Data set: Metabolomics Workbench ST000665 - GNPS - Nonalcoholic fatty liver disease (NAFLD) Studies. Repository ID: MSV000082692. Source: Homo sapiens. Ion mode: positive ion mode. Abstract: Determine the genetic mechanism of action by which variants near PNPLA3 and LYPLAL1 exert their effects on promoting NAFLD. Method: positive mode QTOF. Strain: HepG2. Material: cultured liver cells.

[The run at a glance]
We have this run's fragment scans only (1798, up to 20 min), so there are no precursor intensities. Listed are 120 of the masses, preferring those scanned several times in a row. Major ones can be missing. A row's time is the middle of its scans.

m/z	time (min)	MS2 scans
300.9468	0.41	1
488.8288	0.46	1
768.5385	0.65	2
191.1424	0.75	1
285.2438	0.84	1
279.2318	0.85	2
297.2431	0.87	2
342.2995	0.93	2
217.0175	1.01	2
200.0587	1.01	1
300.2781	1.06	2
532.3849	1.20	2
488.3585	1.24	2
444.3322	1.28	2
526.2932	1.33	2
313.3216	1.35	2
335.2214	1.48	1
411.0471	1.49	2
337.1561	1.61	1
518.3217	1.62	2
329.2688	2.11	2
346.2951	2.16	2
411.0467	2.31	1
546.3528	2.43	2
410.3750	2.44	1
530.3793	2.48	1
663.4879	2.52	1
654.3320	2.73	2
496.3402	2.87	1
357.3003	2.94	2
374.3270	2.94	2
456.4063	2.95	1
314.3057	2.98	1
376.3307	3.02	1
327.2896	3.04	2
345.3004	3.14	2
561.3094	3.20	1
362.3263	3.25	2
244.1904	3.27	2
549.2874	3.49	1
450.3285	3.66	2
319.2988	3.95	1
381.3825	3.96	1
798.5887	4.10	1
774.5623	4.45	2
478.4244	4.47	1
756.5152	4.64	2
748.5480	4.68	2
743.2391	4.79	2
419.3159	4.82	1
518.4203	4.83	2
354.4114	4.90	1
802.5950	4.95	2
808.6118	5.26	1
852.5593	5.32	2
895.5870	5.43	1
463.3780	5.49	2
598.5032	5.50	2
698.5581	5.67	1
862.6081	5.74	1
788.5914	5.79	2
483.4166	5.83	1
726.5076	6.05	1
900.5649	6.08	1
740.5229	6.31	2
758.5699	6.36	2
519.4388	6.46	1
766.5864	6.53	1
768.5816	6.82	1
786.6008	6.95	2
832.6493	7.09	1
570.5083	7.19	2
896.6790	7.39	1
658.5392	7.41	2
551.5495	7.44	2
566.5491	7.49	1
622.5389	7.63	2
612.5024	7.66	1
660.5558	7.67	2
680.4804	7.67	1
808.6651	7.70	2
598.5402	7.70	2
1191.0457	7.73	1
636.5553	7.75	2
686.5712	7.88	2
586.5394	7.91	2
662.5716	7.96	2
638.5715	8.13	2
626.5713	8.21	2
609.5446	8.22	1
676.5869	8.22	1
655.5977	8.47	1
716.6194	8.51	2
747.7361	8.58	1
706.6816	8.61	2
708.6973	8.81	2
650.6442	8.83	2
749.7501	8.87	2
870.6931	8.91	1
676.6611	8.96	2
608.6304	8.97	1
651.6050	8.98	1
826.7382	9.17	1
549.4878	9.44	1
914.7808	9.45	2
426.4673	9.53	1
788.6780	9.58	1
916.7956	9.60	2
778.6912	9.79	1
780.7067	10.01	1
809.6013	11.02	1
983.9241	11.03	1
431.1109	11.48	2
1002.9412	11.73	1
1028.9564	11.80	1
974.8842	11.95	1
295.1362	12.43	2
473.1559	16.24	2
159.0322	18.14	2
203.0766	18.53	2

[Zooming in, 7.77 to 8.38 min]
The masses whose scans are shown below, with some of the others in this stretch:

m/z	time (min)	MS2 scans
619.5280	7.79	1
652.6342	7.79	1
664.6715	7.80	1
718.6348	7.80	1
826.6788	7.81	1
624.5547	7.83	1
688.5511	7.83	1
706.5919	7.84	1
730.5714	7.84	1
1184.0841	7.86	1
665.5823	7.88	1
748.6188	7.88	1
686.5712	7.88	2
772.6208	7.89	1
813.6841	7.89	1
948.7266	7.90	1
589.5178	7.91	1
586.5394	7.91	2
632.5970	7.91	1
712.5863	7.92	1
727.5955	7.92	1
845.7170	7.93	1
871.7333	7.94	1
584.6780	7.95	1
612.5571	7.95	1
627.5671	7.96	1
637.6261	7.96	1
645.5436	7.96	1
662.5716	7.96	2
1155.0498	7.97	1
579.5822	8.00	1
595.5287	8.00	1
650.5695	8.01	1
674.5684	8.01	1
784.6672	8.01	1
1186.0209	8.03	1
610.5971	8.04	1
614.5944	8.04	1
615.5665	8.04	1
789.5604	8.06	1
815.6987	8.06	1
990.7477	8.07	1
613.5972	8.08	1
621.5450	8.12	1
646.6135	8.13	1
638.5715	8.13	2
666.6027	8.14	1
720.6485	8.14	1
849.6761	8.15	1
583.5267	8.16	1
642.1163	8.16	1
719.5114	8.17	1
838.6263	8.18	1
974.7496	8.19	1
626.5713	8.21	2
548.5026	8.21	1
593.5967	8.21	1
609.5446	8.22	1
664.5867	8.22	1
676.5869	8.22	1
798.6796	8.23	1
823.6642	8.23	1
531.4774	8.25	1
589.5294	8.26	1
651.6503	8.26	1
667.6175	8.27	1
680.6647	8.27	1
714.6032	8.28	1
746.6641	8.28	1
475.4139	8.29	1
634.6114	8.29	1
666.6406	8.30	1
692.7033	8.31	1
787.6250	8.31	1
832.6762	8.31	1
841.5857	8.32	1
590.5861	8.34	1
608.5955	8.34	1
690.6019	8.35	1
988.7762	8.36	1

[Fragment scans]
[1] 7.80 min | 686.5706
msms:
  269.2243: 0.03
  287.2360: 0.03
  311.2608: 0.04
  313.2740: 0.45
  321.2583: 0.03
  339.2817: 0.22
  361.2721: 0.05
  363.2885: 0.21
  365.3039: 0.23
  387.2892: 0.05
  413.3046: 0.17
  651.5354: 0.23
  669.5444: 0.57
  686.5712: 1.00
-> diacylglycerol; DG 40:6; C43H72O5; [M+NH4]+. Only the total of carbons and double bonds is known.
Annotated peaks:
287.2360 = C20H31O+
313.2740 = C19H37O3+
321.2583 = C24H33+
361.2721 = C23H37O3+
363.2885 = C23H39O3+
365.3039 = C23H41O3+
387.2892 = C25H39O3+
413.3046 = C27H41O3+
651.5354 = C43H71O4+ (loss of H2O + NH3)
669.5444 = C43H73O5+ (loss of NH3)
686.5712 = C43H76NO5+ (precursor)

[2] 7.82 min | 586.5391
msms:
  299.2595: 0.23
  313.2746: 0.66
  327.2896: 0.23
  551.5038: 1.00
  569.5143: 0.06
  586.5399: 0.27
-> Lipid: DG 32:0 (C35H68O5, [M+NH4]+).
Annotated peaks:
299.2595 = C18H35O3+
313.2746 = C19H37O3+
327.2896 = C20H39O3+
551.5038 = C35H67O4+ (loss of H2O + NH3)
569.5143 = C35H69O5+ (loss of NH3)
586.5399 = C35H72NO5+ (precursor)

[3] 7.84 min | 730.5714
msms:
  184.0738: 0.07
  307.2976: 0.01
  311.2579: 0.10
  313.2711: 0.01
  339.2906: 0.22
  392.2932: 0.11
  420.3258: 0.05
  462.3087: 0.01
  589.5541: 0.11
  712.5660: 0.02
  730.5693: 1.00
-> Mass differences fit C2H8NO4P to 589.5541. Formula candidates: C41H81NO7P+, score 0.52. The first would be C41H80NO7P as [M+H]+. Assuming C41H81NO7P+: fragment formulas: 712.5660 C41H79NO6P+, 589.5541 C39H73O3+, 420.3258 C22H47NO4P+, 339.2906 C21H39O3+, 311.2579 C19H35O3+, 184.0738 C5H15NO4P+.

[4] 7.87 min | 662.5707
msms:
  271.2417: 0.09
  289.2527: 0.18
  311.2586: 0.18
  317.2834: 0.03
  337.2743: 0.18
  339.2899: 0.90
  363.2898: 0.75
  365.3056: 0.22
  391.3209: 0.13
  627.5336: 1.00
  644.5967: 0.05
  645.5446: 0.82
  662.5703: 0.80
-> DG 18:1_20:3, C41H72O5, [M+NH4]+; diacylglycerol by its class-specific fragments.
Annotated peaks:
271.2417 = C20H31+
289.2527 = C20H33O+
311.2586 = C19H35O3+
337.2743 = C21H37O3+
339.2899 = C21H39O3+
363.2898 = C23H39O3+
365.3056 = C23H41O3+
391.3209 = C25H43O3+
627.5336 = C41H71O4+ (loss of H2O + NH3)
645.5446 = C41H73O5+ (loss of NH3)
662.5703 = C41H76NO5+ (precursor)

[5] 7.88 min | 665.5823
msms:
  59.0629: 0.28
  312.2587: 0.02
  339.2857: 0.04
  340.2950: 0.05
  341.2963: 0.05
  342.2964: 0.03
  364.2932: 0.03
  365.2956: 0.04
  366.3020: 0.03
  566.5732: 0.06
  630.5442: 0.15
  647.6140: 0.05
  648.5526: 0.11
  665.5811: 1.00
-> Composition C40H77N2O5+; not identified further. Another ion of the same compound would help confirm this.

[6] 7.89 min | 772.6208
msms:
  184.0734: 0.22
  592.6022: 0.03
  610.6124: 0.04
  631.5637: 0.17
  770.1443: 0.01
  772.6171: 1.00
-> [M+H]+ of PC O-36:2, C44H86NO7P (rule-based lipid annotation).
Annotated peaks:
184.0734 = C5H15NO4P+
592.6022 = C39H78NO2+
610.6124 = C39H80NO3+
631.5637 = C41H75O4+
772.6171 = C44H87NO7P+ (precursor)

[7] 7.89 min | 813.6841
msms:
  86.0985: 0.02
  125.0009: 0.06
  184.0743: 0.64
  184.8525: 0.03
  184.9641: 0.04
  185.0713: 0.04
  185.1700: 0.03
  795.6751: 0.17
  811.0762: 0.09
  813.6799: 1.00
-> Lipid: SM 42:2;O2 (C47H93N2O6P, [M+H]+).
Annotated peaks:
125.0009 = C2H6O4P+
184.0743 = C5H15NO4P+
185.0713 = C11H9N2O+
795.6751 = C47H92N2O5P+ (loss of H2O)
813.6799 = C47H94N2O6P+ (precursor)

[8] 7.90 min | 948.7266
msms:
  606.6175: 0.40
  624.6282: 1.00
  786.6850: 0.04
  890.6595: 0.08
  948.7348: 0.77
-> Ion C52H102NO13+, likely [M+H]+ of C52H101NO13; structure open. Class: Sphingolipids.
Annotated peaks:
606.6175 = C40H80NO2+
624.6282 = C40H82NO3+
890.6595 = C48H92NO13+ (loss of C4H10)
948.7348 = C52H102NO13+ (precursor)

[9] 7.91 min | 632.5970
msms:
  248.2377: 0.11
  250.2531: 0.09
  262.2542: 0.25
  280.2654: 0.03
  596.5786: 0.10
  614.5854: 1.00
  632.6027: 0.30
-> Ion C41H78NO3+, likely [M+H]+ of C41H77NO3; structure open.
Annotated peaks:
248.2377 = C17H30N+
250.2531 = C17H32N+
262.2542 = C18H32N+
596.5786 = C41H74NO+ (loss of 2 H2O)
614.5854 = C41H76NO2+ (loss of H2O)
632.6027 = C41H78NO3+ (precursor)

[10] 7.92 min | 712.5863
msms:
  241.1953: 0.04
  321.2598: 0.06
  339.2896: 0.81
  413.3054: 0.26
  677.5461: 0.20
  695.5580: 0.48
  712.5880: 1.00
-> [M+NH4]+ of DG 18:1_24:6, C45H74O5 (rule-based lipid annotation).
Annotated peaks:
241.1953 = C18H25+
321.2598 = C24H33+
339.2896 = C21H39O3+
413.3054 = C27H41O3+
695.5580 = C45H75O5+ (loss of NH3)
712.5880 = C45H78NO5+ (precursor)

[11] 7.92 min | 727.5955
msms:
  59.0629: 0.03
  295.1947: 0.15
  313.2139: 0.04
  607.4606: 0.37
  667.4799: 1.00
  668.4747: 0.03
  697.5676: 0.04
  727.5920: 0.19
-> Ion formula probably C45H79N2O5+. Another ion of the same compound would help confirm this. Some main peaks are unassigned, so the spectrum may be mixed.

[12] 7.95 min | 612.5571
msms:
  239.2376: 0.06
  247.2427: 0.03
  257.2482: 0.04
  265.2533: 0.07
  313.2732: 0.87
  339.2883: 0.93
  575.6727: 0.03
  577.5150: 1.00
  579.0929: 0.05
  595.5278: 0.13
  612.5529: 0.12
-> Level 3: DG 16:0_18:1 | C37H70O5 | [M+NH4]+.
Annotated peaks:
239.2376 = C16H31O+
257.2482 = C16H33O2+
265.2533 = C18H33O+
313.2732 = C19H37O3+
339.2883 = C21H39O3+
595.5278 = C37H71O5+ (loss of NH3)
612.5529 = C37H74NO5+ (precursor)

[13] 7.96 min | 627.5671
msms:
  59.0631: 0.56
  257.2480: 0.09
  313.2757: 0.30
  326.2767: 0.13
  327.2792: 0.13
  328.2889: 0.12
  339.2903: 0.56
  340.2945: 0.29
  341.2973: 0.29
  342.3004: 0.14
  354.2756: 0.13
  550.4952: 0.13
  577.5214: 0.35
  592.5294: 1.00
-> Composition C37H75N2O5+; not identified further. Another ion of the same compound would help confirm this.
Annotated peaks:
257.2480 = C16H33O2+
313.2757 = C19H37O3+
327.2792 = C22H35N2+
328.2889 = C22H36N2+•
339.2903 = C21H39O3+
341.2973 = C23H37N2+
592.5294 = C37H70NO4+ (loss of H2O + NH3)

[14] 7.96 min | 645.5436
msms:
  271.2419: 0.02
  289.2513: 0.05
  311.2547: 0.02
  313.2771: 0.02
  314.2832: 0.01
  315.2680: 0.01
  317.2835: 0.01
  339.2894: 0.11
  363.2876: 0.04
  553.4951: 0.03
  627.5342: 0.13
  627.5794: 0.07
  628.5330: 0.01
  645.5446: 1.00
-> Comes out with scan 4, and the two masses fit one molecule, C41H72O5, as [M+NH4]+ there and [M+H]+ here. So this ion is probably C41H73O5+.
Annotated peaks:
271.2419 = C20H31+
289.2513 = C20H33O+
315.2680 = C22H35O+
317.2835 = C22H37O+
339.2894 = C21H39O3+
363.2876 = C23H39O3+
553.4951 = C38H65O2+ (loss of C3H8O3)
627.5342 = C41H71O4+ (loss of H2O)
645.5446 = C41H73O5+ (precursor)

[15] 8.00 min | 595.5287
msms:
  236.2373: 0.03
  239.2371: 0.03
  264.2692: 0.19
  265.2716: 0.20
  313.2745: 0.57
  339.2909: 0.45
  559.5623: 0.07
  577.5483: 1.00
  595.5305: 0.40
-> Comes out with scan 12, and together they fit one molecule, C37H70O5, as [M+NH4]+ there and [M+H]+ here. The ion is then C37H71O5+.

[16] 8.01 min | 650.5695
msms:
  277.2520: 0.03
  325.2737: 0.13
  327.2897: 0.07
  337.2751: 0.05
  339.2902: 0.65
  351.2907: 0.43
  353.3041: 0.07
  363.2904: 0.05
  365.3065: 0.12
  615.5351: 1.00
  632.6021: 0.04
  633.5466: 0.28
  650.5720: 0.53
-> diacylglycerol; DG 18:1_19:2; C40H72O5; [M+NH4]+. Chain lengths come from the fragments; sn-positions and double-bond positions are open.
Annotated peaks:
325.2737 = C20H37O3+
327.2897 = C20H39O3+
337.2751 = C21H37O3+
339.2902 = C21H39O3+
351.2907 = C22H39O3+
353.3041 = C22H41O3+
363.2904 = C23H39O3+
365.3065 = C23H41O3+
615.5351 = C40H71O4+ (loss of H2O + NH3)
633.5466 = C40H73O5+ (loss of NH3)
650.5720 = C40H76NO5+ (precursor)

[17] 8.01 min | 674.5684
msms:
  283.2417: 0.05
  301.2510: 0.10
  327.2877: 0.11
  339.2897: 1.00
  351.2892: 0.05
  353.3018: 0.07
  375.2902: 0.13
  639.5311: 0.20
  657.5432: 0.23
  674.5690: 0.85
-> Fragments are those of a diacylglycerol. Mass fits DG 18:1_21:4, C42H72O5, as [M+NH4]+.
Annotated peaks:
283.2417 = C21H31+
327.2877 = C20H39O3+
339.2897 = C21H39O3+
351.2892 = C22H39O3+
375.2902 = C24H39O3+
657.5432 = C42H73O5+ (loss of NH3)
674.5690 = C42H76NO5+ (precursor)

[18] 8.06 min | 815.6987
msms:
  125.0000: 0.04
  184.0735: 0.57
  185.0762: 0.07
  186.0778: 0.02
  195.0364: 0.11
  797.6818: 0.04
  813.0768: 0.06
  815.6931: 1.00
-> sphingomyelin; SM 42:1;O2; C47H95N2O6P; [M+H]+.
Annotated peaks:
125.0000 = C2H6O4P+
184.0735 = C5H15NO4P+
815.6931 = C47H96N2O6P+ (precursor)

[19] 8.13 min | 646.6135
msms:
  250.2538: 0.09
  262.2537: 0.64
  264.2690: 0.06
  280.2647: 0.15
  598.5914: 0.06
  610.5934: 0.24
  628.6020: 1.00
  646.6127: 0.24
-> Ion C42H80NO3+, likely [M+H]+ of C42H79NO3; structure open.
Annotated peaks:
250.2538 = C17H32N+
262.2537 = C18H32N+
264.2690 = C18H34N+
280.2647 = C18H34NO+
598.5914 = C41H76NO+ (loss of CH4O2)
610.5934 = C42H76NO+ (loss of 2 H2O)
628.6020 = C42H78NO2+ (loss of H2O)
646.6127 = C42H80NO3+ (precursor)

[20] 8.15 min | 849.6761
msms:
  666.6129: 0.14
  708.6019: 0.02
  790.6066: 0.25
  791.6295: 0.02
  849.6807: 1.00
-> [M+Na]+ of SM 43:2;O2, C48H95N2O6P.
Annotated peaks:
790.6066 = C45H86NNaO6P+ (loss of C3H9N)
791.6295 = C46H89NaO6P+ (loss of C2H6N2)
849.6807 = C48H95N2NaO6P+ (precursor)

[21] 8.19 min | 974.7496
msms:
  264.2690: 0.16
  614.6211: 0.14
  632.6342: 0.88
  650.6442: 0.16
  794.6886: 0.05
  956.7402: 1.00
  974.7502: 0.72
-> Ion C54H104NO13+, likely [M+H]+ of C54H103NO13; structure open.
Annotated peaks:
264.2690 = C18H34N+
614.6211 = C42H80NO+
632.6342 = C42H82NO2+
650.6442 = C42H84NO3+
794.6886 = C48H92NO7+
956.7402 = C54H102NO12+ (loss of H2O)
974.7502 = C54H104NO13+ (precursor)

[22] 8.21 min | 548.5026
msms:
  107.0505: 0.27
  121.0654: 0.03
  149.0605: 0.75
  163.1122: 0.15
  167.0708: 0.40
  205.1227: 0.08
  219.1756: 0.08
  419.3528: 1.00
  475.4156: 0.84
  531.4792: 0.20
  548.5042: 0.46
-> Composition C35H66NO3+; not identified further. Class: Fatty Acyls.
Annotated peaks:
149.0605 = C9H9O2+
163.1122 = C11H15O+
167.0708 = C9H11O3+
205.1227 = C13H17O2+
219.1756 = C15H23O+
419.3528 = C27H47O3+
475.4156 = C31H55O3+ (loss of C4H11N)
531.4792 = C35H63O3+ (loss of NH3)
548.5042 = C35H66NO3+ (precursor)

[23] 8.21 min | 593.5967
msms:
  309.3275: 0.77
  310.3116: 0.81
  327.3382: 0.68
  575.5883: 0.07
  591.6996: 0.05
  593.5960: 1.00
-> Composition C38H77N2O2+; not identified further.
Annotated peaks:
309.3275 = C20H41N2+
310.3116 = C20H40NO+
327.3382 = C20H43N2O+
575.5883 = C38H75N2O+ (loss of H2O)
593.5960 = C38H77N2O2+ (precursor)

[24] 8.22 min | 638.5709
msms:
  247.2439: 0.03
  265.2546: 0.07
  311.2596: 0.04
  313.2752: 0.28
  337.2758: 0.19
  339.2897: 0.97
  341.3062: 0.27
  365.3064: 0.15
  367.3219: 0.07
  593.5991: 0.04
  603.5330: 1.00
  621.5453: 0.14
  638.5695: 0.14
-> Level 3: DG 18:1_18:1 | C39H72O5 | [M+NH4]+.
Annotated peaks:
265.2546 = C18H33O+
313.2752 = C19H37O3+
337.2758 = C21H37O3+
339.2897 = C21H39O3+
341.3062 = C21H41O3+
365.3064 = C23H41O3+
367.3219 = C23H43O3+
603.5330 = C39H71O4+ (loss of H2O + NH3)
621.5453 = C39H73O5+ (loss of NH3)
638.5695 = C39H76NO5+ (precursor)

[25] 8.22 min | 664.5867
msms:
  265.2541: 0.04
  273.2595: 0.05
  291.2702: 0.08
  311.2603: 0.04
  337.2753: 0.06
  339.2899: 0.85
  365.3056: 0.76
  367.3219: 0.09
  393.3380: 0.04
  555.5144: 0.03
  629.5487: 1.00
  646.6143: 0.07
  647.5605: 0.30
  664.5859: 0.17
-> The fragments point to diacylglycerol: DG 18:1_20:2, C41H74O5, [M+NH4]+.
Annotated peaks:
265.2541 = C18H33O+
273.2595 = C20H33+
291.2702 = C20H35O+
337.2753 = C21H37O3+
339.2899 = C21H39O3+
365.3056 = C23H41O3+
367.3219 = C23H43O3+
393.3380 = C25H45O3+
629.5487 = C41H73O4+ (loss of H2O + NH3)
647.5605 = C41H75O5+ (loss of NH3)
664.5859 = C41H78NO5+ (precursor)

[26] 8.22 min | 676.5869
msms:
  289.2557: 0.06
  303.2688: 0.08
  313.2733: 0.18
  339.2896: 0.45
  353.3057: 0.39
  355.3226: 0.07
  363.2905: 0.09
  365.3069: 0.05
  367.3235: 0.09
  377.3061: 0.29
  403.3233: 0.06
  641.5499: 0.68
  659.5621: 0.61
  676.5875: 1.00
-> diacylglycerol; DG 39:4; C42H74O5; [M+NH4]+.
Annotated peaks:
303.2688 = C21H35O+
313.2733 = C19H37O3+
339.2896 = C21H39O3+
353.3057 = C22H41O3+
355.3226 = C22H43O3+
363.2905 = C23H39O3+
365.3069 = C23H41O3+
367.3235 = C26H41N+•
377.3061 = C24H41O3+
403.3233 = C26H43O3+
641.5499 = C42H73O4+ (loss of H2O + NH3)
659.5621 = C42H75O5+ (loss of NH3)
676.5875 = C42H78NO5+ (precursor)

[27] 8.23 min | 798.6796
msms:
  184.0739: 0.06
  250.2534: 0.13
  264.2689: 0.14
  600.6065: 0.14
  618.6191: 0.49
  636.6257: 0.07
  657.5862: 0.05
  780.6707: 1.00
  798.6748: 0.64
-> Formula only (level 4): C47H91NO8, [M+H]+.
Annotated peaks:
250.2534 = C17H32N+
264.2689 = C18H34N+
600.6065 = C41H78NO+
618.6191 = C41H80NO2+
636.6257 = C41H82NO3+
780.6707 = C47H90NO7+ (loss of H2O)
798.6748 = C47H92NO8+ (precursor)

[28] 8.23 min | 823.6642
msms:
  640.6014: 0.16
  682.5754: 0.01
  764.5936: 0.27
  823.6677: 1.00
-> Ion C46H93N2NaO6P+, likely [M+Na]+ of C46H93N2O6P; structure open.
Annotated peaks:
764.5936 = C43H84NNaO6P+ (loss of C3H9N)
823.6677 = C46H93N2NaO6P+ (precursor)

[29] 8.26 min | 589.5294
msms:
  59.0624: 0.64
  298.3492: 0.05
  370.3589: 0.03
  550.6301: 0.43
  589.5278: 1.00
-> Composition C37H69N2O3+; not identified further. Another ion of the same compound would help confirm this.

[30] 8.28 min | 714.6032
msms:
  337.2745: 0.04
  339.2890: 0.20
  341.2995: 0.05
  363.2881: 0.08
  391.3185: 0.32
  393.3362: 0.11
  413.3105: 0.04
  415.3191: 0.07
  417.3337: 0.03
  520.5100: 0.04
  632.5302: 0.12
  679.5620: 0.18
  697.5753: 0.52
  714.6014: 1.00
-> Lipid: DG 42:6 (C45H76O5, [M+NH4]+).
Annotated peaks:
337.2745 = C21H37O3+
339.2890 = C21H39O3+
363.2881 = C23H39O3+
393.3362 = C25H45O3+
415.3191 = C27H43O3+
520.5100 = C34H66NO2+
697.5753 = C45H77O5+ (loss of NH3)
714.6014 = C45H80NO5+ (precursor)

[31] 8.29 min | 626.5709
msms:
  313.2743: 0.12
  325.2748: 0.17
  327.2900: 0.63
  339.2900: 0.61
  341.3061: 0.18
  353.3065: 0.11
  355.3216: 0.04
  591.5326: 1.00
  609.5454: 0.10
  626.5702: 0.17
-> DG 17:0_18:1, C38H72O5, [M+NH4]+; diacylglycerol by its class-specific fragments.
Annotated peaks:
313.2743 = C19H37O3+
325.2748 = C20H37O3+
327.2900 = C20H39O3+
339.2900 = C21H39O3+
341.3061 = C21H41O3+
353.3065 = C22H41O3+
355.3216 = C22H43O3+
591.5326 = C38H71O4+ (loss of H2O + NH3)
609.5454 = C38H73O5+ (loss of NH3)
626.5702 = C38H76NO5+ (precursor)

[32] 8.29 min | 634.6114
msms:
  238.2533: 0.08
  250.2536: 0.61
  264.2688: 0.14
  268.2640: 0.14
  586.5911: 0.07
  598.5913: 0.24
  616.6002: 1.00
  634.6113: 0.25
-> Composition C41H80NO3+; not identified further.
Annotated peaks:
238.2533 = C16H32N+
250.2536 = C17H32N+
264.2688 = C18H34N+
268.2640 = C17H34NO+
586.5911 = C40H76NO+ (loss of CH4O2)
598.5913 = C41H76NO+ (loss of 2 H2O)
616.6002 = C41H78NO2+ (loss of H2O)
634.6113 = C41H80NO3+ (precursor)

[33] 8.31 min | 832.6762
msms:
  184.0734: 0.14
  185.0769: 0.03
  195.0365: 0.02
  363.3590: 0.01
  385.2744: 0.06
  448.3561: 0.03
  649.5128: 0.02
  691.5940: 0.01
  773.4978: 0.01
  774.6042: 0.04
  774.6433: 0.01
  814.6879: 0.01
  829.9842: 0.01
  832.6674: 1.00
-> Lipid: PC 39:0 (C47H94NO8P, [M+H]+).
Annotated peaks:
184.0734 = C5H15NO4P+
385.2744 = C25H37O3+
774.6042 = C43H85NO8P+ (loss of C4H10)

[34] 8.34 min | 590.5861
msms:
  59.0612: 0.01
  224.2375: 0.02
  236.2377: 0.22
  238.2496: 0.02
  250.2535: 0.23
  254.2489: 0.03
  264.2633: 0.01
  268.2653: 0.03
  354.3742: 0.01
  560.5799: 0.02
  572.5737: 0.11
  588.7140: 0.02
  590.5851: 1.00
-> Composition C39H76NO2+; not identified further. Class: Sphingolipids.
Annotated peaks:
224.2375 = C15H30N+
236.2377 = C16H30N+
250.2535 = C17H32N+
254.2489 = C16H32NO+
268.2653 = C17H34NO+
560.5799 = C38H74NO+ (loss of CH2O)
572.5737 = C39H74NO+ (loss of H2O)
590.5851 = C39H76NO2+ (precursor)

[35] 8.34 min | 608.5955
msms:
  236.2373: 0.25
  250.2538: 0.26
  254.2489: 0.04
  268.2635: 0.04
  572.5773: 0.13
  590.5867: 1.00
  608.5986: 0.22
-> Tentatively the lipid Cer 39:1;O2 (C39H77NO3, [M+H]+).
Annotated peaks:
236.2373 = C16H30N+
250.2538 = C17H32N+
572.5773 = C39H74NO+ (loss of 2 H2O)
590.5867 = C39H76NO2+ (loss of H2O)
608.5986 = C39H78NO3+ (precursor)

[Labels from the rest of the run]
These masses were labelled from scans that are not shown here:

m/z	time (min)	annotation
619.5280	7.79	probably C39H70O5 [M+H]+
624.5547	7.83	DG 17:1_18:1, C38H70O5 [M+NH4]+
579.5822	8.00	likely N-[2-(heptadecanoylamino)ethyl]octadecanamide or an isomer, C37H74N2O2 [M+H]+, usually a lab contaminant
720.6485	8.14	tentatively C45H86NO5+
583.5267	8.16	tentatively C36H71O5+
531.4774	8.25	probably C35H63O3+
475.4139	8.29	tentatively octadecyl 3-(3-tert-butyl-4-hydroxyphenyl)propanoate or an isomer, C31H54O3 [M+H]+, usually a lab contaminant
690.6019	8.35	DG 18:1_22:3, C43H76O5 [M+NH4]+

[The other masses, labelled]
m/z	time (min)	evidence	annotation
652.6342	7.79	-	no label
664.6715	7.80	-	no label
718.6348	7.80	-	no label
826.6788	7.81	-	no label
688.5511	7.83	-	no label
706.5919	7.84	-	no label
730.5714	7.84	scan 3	no label
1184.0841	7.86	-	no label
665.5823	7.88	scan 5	probably C40H77N2O5+
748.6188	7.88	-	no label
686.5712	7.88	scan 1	DG 40:6, C43H72O5 [M+NH4]+
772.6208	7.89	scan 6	PC O-36:2, C44H86NO7P [M+H]+
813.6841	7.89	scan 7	SM 42:2;O2, C47H93N2O6P [M+H]+
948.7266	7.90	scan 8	probably C52H101NO13 [M+H]+
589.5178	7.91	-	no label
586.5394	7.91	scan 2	DG 32:0, C35H68O5 [M+NH4]+
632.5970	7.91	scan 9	probably C41H77NO3 [M+H]+
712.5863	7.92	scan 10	DG 18:1_24:6, C45H74O5 [M+NH4]+
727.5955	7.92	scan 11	tentatively C45H79N2O5+ (the spectrum may be mixed)
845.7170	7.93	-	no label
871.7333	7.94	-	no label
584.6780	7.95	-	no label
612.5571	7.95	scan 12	DG 16:0_18:1, C37H70O5 [M+NH4]+
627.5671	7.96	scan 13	probably C37H75N2O5+
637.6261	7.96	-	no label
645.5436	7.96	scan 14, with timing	probably [M+H]+ of the molecule that gives 662.5716 (DG 18:1_20:3)
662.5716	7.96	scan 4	DG 18:1_20:3, C41H72O5 [M+NH4]+
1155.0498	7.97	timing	probably [2M+NH4]+ of the molecule that gives 586.5394 (DG 32:0)
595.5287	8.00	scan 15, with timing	probably [M+H]+ of the molecule that gives 612.5571 (DG 16:0_18:1)
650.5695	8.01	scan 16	DG 18:1_19:2, C40H72O5 [M+NH4]+
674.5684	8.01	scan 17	DG 18:1_21:4, C42H72O5 [M+NH4]+
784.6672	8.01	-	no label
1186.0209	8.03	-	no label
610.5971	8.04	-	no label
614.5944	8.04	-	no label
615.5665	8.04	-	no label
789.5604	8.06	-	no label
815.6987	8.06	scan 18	SM 42:1;O2, C47H95N2O6P [M+H]+
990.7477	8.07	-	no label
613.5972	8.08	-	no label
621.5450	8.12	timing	probably [M+H]+ of the molecule that gives 638.5715 (DG 18:1_18:1)
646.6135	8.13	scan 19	probably C42H79NO3 [M+H]+
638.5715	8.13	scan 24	DG 18:1_18:1, C39H72O5 [M+NH4]+
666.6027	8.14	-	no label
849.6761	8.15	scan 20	SM 43:2;O2, C48H95N2O6P [M+Na]+
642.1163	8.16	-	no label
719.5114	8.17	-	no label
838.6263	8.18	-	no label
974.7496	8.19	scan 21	probably C54H103NO13 [M+H]+
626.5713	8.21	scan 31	DG 17:0_18:1, C38H72O5 [M+NH4]+
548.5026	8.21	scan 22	C35H66NO3+
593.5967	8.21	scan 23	C38H77N2O2+
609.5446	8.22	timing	probably [M+H]+ of the molecule that gives 626.5713 (DG 17:0_18:1)
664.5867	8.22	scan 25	DG 18:1_20:2, C41H74O5 [M+NH4]+
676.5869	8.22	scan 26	DG 39:4, C42H74O5 [M+NH4]+
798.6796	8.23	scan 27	probably C47H91NO8 [M+H]+
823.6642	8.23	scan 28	probably C46H93N2O6P [M+Na]+
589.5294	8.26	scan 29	probably C37H69N2O3+
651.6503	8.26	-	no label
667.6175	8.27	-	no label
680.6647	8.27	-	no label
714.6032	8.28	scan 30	DG 42:6, C45H76O5 [M+NH4]+
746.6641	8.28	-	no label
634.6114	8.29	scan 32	C41H80NO3+
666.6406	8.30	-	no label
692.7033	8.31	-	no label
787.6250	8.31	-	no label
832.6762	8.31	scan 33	PC 39:0, C47H94NO8P [M+H]+
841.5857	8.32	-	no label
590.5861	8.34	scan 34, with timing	probably [M+H-H2O]+ of the molecule that gives 608.5955 (tentatively Cer 39:1;O2)
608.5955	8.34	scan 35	tentatively Cer 39:1;O2, C39H77NO3 [M+H]+
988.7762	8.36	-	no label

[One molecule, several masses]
- At 7.91 min, 2 masses probably come from one molecule, DG 32:0 (C35H68O5): 586.5394 [M+NH4]+ and 1155.0498 [2M+NH4]+.
- At 7.95 min, 2 masses probably come from one molecule, DG 16:0_18:1 (C37H70O5): 612.5571 [M+NH4]+ and 595.5287 [M+H]+.
- At 7.96 min, 2 masses probably come from one molecule, DG 18:1_20:3 (C41H72O5): 662.5716 [M+NH4]+ and 645.5436 [M+H]+.
- At 8.13 min, 2 masses probably come from one molecule, DG 18:1_18:1 (C39H72O5): 638.5715 [M+NH4]+ and 621.5450 [M+H]+.
- At 8.21 min, 2 masses probably come from one molecule, DG 17:0_18:1 (C38H72O5): 626.5713 [M+NH4]+ and 609.5446 [M+H]+.
- At 8.34 min, 2 masses probably come from one molecule, tentatively Cer 39:1;O2 (C39H77NO3): 608.5955 [M+H]+ and 590.5861 [M+H-H2O]+.